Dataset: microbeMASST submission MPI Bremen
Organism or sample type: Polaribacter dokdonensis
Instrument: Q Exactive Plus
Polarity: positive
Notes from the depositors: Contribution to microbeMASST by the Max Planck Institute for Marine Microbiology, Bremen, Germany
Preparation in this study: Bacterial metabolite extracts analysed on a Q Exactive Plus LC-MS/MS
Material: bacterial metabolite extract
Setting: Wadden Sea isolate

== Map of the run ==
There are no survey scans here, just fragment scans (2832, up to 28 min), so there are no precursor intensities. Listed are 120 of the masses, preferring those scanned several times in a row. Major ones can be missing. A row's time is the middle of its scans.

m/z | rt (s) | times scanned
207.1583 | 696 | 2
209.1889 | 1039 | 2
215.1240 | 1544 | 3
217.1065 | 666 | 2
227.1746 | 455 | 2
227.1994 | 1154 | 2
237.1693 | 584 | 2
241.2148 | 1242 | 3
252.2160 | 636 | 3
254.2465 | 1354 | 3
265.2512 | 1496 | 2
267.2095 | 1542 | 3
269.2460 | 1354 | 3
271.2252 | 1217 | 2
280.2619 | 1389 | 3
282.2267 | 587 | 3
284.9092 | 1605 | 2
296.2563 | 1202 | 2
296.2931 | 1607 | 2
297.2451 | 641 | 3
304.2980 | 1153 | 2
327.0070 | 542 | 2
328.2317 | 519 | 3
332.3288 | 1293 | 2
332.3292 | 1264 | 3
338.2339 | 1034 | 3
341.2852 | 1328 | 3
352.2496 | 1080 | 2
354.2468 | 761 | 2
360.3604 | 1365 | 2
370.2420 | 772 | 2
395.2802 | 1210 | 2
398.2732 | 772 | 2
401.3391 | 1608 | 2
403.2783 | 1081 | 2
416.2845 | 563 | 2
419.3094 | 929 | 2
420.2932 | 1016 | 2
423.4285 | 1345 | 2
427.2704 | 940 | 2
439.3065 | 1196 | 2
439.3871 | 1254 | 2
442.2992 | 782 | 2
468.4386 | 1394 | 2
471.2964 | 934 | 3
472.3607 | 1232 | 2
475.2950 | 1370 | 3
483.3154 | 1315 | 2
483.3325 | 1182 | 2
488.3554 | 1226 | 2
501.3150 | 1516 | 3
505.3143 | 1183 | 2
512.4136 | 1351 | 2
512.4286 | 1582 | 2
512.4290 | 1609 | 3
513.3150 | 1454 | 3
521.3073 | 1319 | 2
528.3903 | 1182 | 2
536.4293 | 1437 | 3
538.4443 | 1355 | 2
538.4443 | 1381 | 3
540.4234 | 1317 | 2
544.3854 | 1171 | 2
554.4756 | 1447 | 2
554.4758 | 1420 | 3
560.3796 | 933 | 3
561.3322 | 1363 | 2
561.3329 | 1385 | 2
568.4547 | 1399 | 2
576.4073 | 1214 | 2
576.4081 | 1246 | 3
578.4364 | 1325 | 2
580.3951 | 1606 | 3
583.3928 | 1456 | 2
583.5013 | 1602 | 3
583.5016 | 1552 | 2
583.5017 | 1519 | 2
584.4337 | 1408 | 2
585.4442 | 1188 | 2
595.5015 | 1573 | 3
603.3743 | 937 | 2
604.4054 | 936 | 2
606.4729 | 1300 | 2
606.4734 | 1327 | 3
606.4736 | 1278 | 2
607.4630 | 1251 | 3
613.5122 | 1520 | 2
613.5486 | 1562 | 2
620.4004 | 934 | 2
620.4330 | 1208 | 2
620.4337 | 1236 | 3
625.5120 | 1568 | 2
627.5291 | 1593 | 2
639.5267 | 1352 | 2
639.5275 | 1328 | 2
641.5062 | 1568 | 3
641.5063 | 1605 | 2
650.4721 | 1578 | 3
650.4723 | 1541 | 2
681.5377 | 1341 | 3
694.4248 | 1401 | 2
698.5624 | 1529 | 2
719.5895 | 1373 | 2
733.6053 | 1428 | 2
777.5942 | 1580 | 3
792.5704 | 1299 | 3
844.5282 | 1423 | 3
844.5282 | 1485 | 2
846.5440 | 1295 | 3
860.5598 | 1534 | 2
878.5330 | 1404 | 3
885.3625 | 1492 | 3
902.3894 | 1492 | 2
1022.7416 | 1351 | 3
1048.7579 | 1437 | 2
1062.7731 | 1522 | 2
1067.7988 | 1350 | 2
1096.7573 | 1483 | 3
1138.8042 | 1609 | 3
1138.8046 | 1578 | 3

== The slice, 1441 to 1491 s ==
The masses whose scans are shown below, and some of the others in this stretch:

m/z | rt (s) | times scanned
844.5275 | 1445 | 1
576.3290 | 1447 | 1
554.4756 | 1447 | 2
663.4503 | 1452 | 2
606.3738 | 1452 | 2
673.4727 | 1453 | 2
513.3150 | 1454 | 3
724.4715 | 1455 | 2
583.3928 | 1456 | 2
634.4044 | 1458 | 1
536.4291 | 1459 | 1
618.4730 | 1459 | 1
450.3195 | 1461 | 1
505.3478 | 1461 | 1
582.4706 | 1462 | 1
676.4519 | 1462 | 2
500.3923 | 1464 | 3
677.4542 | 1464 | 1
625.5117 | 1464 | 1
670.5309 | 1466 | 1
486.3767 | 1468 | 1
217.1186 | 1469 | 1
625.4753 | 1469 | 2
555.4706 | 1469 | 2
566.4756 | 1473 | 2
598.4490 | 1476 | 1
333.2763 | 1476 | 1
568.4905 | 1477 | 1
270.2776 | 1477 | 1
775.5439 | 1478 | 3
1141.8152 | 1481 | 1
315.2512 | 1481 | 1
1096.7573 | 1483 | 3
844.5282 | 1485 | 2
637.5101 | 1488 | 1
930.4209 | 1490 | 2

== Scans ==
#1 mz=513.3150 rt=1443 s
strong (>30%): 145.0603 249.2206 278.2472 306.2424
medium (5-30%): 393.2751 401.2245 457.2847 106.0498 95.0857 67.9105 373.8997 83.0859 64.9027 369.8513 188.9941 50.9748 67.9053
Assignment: Fragments: 393.2751 C22H37N2O4+, 306.2424 C19H32NO2+, 278.2472 C18H32NO+, 249.2206 C17H29O+, 145.0603 C5H9N2O3+, 106.0498 C3H8NO3+. Likely formula C26H44N2O8 ([M+H]+, ion C26H45N2O8+).

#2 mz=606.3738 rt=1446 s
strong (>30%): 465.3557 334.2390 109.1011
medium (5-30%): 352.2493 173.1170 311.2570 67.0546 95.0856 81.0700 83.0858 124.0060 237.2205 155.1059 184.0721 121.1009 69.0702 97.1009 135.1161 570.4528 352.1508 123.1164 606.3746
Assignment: Assigned product ions: 465.3557 C28H49O5+, 352.2493 C20H34NO4+, 173.1170 C9H17O3+, 109.1011 C8H13+. Ion formula probably C30H57NO9P+.

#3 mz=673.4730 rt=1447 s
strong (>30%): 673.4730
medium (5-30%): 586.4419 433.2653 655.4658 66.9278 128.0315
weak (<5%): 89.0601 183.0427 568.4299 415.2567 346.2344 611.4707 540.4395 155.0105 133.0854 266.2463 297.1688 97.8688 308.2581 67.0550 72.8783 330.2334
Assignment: Precursor loses H2O to 655.4658. Likely formula C37H66N2O7 ([M+Na]+, ion C37H66N2NaO7+). Likely class: Carboxylic acids and derivatives. Another ion of the same compound would help confirm this.

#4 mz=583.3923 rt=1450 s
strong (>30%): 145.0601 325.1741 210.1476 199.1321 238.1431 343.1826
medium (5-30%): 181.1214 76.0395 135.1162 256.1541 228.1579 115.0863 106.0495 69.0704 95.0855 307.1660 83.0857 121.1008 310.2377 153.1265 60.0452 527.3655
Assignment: Small ions: 145.0601 C5H9N2O3+, 135.1162 C10H15+, 115.0863 C5H11N2O+, 106.0495 C3H8NO3+, 76.0395 C2H6NO2+. No confident formula. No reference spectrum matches.

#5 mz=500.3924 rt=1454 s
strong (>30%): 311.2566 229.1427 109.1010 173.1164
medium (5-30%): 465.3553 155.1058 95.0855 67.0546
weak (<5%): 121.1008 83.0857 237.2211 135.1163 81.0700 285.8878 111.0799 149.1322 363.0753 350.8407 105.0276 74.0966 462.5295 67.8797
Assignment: Likely formula C28H50O6 ([M+NH4]+, ion C28H54NO6+). Likely class: Glycerolipids.

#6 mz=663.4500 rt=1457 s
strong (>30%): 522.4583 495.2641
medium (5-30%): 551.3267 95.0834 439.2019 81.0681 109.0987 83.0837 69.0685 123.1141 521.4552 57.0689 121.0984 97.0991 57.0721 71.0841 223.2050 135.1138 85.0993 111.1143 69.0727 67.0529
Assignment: Ion formula C42H64O4P+; adduct and structure open. A better scan would help confirm this. Much of the strong signal is not assigned to this ion.

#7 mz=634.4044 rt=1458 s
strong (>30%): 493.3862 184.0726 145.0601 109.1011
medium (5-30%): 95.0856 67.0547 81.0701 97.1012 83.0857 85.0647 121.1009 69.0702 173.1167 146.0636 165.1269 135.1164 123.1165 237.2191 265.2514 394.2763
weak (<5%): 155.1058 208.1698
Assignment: Assigned product ions: 184.0726 C5H15NO4P+, 109.1011 C8H13+. Ion formula C32H61NO9P+; adduct and structure open. Likely class: Glycerophospholipids.

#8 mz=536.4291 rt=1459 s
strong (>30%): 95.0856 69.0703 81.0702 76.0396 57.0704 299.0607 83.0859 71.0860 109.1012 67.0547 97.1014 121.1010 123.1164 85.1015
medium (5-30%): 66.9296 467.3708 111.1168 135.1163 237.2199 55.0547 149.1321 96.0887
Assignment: Peaks explained: 95.0856 C7H11+, 83.0859 C6H11+, 81.0702 C6H9+, 76.0396 C2H6NO2+, 69.0703 C5H9+, 57.0704 C4H9+. Ion formula probably C32H58NO5+.
Chance of each structure for C32H57NO5 [M+H]+:
  CCCCC=CCCCCCCCC(=O)OC(C=CCCCCCC)CCCCCCC(=O)NCC(=O)O (10%)
  CCCC=CCC=CCCCCCCCC(=O)OC(CCCCCC)CCCCCCC(=O)NCC(=O)O (4%)
  not listed (86%)

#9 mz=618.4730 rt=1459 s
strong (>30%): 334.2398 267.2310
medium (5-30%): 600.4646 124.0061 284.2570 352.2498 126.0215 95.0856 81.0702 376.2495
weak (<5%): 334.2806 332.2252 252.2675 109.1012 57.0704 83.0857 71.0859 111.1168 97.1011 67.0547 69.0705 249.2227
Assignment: Precursor loses H2O to 600.4646. Peaks explained: 600.4646 C34H66NO5S+, 352.2498 C17H38NO4S+, 334.2398 C17H36NO3S+, 284.2570 C17H34NO2+, 267.2310 C17H31O2+, 124.0061 C2H6NO3S+. Likely formula C34H67NO6S ([M+H]+, ion C34H68NO6S+). Likely class: Fatty Acyls.
Chance of each structure for C34H67NO6S [M+H]+:
  CC(C)CCCCCCCCCCCC(=O)CC(=O)NC(CS(=O)(=O)O)C(O)CCCCCCCCCCCC(C)C (in silico) (10%)
  not listed (90%)

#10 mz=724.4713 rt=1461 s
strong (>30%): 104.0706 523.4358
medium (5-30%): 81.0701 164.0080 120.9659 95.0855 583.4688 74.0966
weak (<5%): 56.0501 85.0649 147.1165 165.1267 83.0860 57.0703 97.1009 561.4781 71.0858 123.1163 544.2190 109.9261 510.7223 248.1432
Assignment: Small ions: 104.0706 C4H10NO2+, 95.0855 C7H11+, 81.0701 C6H9+, 74.0966 C4H12N+. Formula candidates: C41H67NNaO8+, score 0.10. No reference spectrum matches.

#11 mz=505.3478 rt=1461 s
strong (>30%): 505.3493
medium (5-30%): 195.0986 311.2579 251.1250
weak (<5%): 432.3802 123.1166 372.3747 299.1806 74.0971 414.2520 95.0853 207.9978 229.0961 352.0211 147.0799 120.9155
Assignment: Assigned product ions: 311.2579 C19H35O3+, 251.1250 C12H20NaO4+, 195.0986 C9H16NaO3+, 147.0799 C10H11O+, 123.1166 C9H15+, 95.0853 C7H11+. Likely formula C28H50O6 ([M+Na]+, ion C28H50NaO6+). Likely class: Glycerolipids.

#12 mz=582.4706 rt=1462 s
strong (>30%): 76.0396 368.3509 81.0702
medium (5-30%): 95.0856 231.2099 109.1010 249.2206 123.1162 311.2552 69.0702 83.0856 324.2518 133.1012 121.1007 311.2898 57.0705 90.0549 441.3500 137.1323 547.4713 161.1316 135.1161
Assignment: Fragments: 368.3509 C23H46NO2+, 95.0856 C7H11+, 81.0702 C6H9+, 76.0396 C2H6NO2+. Ion formula probably C34H64NO6+. Likely class: Carboxylic acids and derivatives.

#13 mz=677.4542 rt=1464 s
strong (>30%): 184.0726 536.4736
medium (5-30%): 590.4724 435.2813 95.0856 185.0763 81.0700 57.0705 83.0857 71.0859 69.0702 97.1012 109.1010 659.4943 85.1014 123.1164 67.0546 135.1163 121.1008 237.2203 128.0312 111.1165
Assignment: Small ions: 95.0856 C7H11+, 83.0857 C6H11+, 81.0700 C6H9+, 71.0859 C5H11+, 57.0705 C4H9+. No confident formula. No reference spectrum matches.

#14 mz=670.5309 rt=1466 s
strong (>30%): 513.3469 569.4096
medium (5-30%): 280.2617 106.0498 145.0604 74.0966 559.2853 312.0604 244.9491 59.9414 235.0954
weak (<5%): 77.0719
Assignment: Ion formula C37H72N3O7+; adduct and structure open. A better scan would help confirm this. Much of the strong signal is not assigned to this ion.

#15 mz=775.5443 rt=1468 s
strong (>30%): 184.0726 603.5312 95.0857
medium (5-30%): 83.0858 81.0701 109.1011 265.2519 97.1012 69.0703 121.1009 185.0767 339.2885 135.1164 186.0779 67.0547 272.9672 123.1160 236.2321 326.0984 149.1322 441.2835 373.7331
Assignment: Small ions: 109.1011 C8H13+, 97.1012 C7H13+, 95.0857 C7H11+, 83.0858 C6H11+, 81.0701 C6H9+. No confident formula. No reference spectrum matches.

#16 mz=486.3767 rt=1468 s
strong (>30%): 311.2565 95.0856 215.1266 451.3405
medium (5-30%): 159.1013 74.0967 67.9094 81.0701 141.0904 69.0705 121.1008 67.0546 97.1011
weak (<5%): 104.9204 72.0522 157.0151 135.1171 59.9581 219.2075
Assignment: Precursor loses H2O + NH3 to 451.3405. Ion formula C27H52NO6+; adduct and structure open. Likely class: Glycerolipids.

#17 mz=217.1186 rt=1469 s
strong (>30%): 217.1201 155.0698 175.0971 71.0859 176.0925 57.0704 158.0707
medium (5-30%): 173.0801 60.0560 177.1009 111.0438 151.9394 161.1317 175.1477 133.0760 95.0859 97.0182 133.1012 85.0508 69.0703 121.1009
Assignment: Ion formula probably C10H13N6+. This spectrum alone may not be enough to confirm it.

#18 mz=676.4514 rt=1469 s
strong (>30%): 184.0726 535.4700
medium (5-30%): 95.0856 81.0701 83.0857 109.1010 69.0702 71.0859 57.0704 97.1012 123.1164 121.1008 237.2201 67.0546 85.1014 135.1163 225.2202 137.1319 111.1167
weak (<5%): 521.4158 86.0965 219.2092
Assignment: Small ions: 109.1010 C8H13+, 95.0856 C7H11+, 83.0857 C6H11+, 81.0701 C6H9+, 69.0702 C5H9+. No confident formula. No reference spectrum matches.

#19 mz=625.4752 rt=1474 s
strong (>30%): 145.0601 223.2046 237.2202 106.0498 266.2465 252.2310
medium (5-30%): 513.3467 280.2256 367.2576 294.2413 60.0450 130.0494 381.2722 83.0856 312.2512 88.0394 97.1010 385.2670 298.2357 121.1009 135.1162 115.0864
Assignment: Peaks explained: 223.2046 C15H27O+, 145.0601 C5H9N2O3+. Likely formula C35H64N2O7 ([M+H]+, ion C35H65N2O7+). Likely class: Carboxylic acids and derivatives.
Chance of each structure for C35H64N2O7 [M+H]+:
  CC(C)CCCCCCCC=CCCC(=O)OC(CCCCCCCCCC(C)C)CC(=O)NCC(=O)NC(CO)C(=O)O (in silico) (6%)
  CCCCCC=CCCCCCCCC(=O)OC(CCCCCCC)CCCCCCC(=O)NCC(=O)NC(CO)C(=O)O (5%)
  not listed (89%)

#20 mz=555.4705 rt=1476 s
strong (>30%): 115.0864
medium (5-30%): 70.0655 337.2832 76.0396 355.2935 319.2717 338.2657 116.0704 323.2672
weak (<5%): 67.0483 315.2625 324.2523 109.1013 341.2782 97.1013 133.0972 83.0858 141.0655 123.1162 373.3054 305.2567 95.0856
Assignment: Fragment formulas: 115.0864 C5H11N2O+, 76.0396 C2H6NO2+, 70.0655 C4H8N+. Likely formula C32H62N2O5 ([M+H]+, ion C32H63N2O5+). Likely class: Carboxylic acids and derivatives.
Chance of each structure for C32H62N2O5 [M+H]+:
  CCCCCCCCCCCCC(=O)OC(CCCCCC)CCCCCCC(=O)NC(CCCN)C(=O)O (11%)
  5-amino-2-(8-dodecanoyloxypentadecanoylamino)pentanoic acid, CCCCCCCCCCCC(=O)OC(CCCCCCC)CCCCCCC(=O)NC(CCCN)C(=O)O (8%)
  not listed (81%)

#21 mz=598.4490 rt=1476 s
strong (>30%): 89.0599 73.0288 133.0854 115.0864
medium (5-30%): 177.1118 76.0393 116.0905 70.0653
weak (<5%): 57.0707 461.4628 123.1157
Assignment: Ion formula probably C30H64NO10+. This spectrum alone may not be enough to confirm it.

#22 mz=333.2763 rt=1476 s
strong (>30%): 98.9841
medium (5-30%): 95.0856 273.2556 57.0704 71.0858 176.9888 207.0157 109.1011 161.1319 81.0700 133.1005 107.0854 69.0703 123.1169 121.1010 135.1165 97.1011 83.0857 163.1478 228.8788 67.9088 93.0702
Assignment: Precursor loses C2H4O2 to 273.2556. Assigned product ions: 109.1011 C8H13+, 95.0856 C7H11+, 71.0858 C5H11+, 57.0704 C4H9+. Ion formula C22H37O2+; adduct and structure open.

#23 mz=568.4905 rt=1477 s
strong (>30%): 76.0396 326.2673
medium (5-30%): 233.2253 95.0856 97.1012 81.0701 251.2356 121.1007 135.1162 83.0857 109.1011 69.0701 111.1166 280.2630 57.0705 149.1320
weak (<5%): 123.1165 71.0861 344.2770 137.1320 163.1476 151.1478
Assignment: Assigned product ions: 326.2673 C19H36NO3+, 76.0396 C2H6NO2+. [M+H]+ of C34H65NO5; a weak lead is CC(C)CCCCCCCCCCCC(=O)OC(CCCCCCCCCCCC(C)C)CC(=O)NCC(=O)O or something close to it. Likely class: Carboxylic acids and derivatives.
Chance of each structure for C34H65NO5 [M+H]+:
  CC(C)CCCCCCCCCCCC(=O)OC(CCCCCCCCCCCC(C)C)CC(=O)NCC(=O)O (30%)
  not listed (70%)

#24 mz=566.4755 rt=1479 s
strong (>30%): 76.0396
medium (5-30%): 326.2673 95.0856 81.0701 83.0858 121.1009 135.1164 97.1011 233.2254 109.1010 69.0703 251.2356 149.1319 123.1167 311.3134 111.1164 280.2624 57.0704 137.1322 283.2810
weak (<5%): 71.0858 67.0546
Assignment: Likely formula C34H63NO5 ([M+H]+, ion C34H64NO5+). Likely class: Carboxylic acids and derivatives.
Chance of each structure for C34H63NO5 [M+H]+:
  CC(C)CCCCCCCC=CCCC(=O)OC(CCCCCCCCCCCC(C)C)CC(=O)NCC(=O)O (21%)
  CCCCCC=CCCCCCCCC(=O)OC(CCCCCCCC)CCCCCCCC(=O)NCC(=O)O (7%)
  2-[8-[(Z)-hexadec-9-enoyl]oxyhexadecanoylamino]acetic acid, CCCCCCC=CCCCCCCCC(=O)OC(CCCCCCCC)CCCCCCC(=O)NCC(=O)O (3%)
  not listed (69%)

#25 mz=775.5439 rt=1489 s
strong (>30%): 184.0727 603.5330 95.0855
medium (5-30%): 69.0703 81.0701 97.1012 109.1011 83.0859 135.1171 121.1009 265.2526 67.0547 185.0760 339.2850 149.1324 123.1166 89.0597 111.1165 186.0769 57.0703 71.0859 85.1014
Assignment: Small ions: 109.1011 C8H13+, 97.1012 C7H13+, 95.0855 C7H11+, 81.0701 C6H9+, 69.0703 C5H9+. No confident formula. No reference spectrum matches.

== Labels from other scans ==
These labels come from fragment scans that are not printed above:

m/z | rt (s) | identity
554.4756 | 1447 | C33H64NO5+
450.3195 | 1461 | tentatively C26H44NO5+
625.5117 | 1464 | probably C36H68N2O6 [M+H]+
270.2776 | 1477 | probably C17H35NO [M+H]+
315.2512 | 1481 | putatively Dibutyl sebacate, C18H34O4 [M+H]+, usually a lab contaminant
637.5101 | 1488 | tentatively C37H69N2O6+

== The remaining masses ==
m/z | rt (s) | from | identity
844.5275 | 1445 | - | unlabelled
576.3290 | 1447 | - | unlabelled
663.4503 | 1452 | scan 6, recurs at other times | probably C42H64O4P+ (the spectrum may be mixed) (perhaps background, or a peak's tail)
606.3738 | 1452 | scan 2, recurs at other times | tentatively C30H57NO9P+ (perhaps background, or a peak's tail)
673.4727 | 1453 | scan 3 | probably C37H66N2O7 [M+Na]+
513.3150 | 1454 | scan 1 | probably C26H44N2O8 [M+H]+
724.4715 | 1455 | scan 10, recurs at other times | unlabelled (perhaps background, or a peak's tail)
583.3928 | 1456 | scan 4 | unlabelled
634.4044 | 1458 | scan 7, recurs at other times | C32H61NO9P+ (perhaps background, or a peak's tail)
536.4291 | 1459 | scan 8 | tentatively C32H58NO5+
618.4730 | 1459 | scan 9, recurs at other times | probably C34H67NO6S [M+H]+ (perhaps background, or a peak's tail)
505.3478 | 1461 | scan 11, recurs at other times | probably C28H50O6 [M+Na]+ (perhaps background, or a peak's tail)
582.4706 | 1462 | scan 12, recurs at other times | tentatively C34H64NO6+ (perhaps background, or a peak's tail)
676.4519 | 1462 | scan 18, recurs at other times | unlabelled (perhaps background, or a peak's tail)
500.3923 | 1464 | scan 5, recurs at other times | probably C28H50O6 [M+NH4]+ (perhaps background, or a peak's tail)
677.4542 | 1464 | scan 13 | unlabelled
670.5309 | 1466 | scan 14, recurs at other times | probably C37H72N3O7+ (the spectrum may be mixed) (perhaps background, or a peak's tail)
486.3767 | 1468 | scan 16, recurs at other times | C27H52NO6+ (perhaps background, or a peak's tail)
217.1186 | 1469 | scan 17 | tentatively C10H13N6+
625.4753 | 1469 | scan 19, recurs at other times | probably C35H64N2O7 [M+H]+ (perhaps background, or a peak's tail)
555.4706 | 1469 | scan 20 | probably C32H62N2O5 [M+H]+
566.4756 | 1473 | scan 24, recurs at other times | probably C34H63NO5 [M+H]+ (perhaps background, or a peak's tail)
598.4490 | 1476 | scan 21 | tentatively C30H64NO10+
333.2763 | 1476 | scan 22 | C22H37O2+
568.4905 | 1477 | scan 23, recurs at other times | tentatively CC(C)CCCCCCCCCCCC(=O)OC(CCCCCCCCCCCC(C)C)CC(=O)NCC(=O)O or an isomer, C34H65NO5 [M+H]+ (perhaps background, or a peak's tail)
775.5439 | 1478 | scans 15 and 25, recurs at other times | unlabelled (perhaps background, or a peak's tail)
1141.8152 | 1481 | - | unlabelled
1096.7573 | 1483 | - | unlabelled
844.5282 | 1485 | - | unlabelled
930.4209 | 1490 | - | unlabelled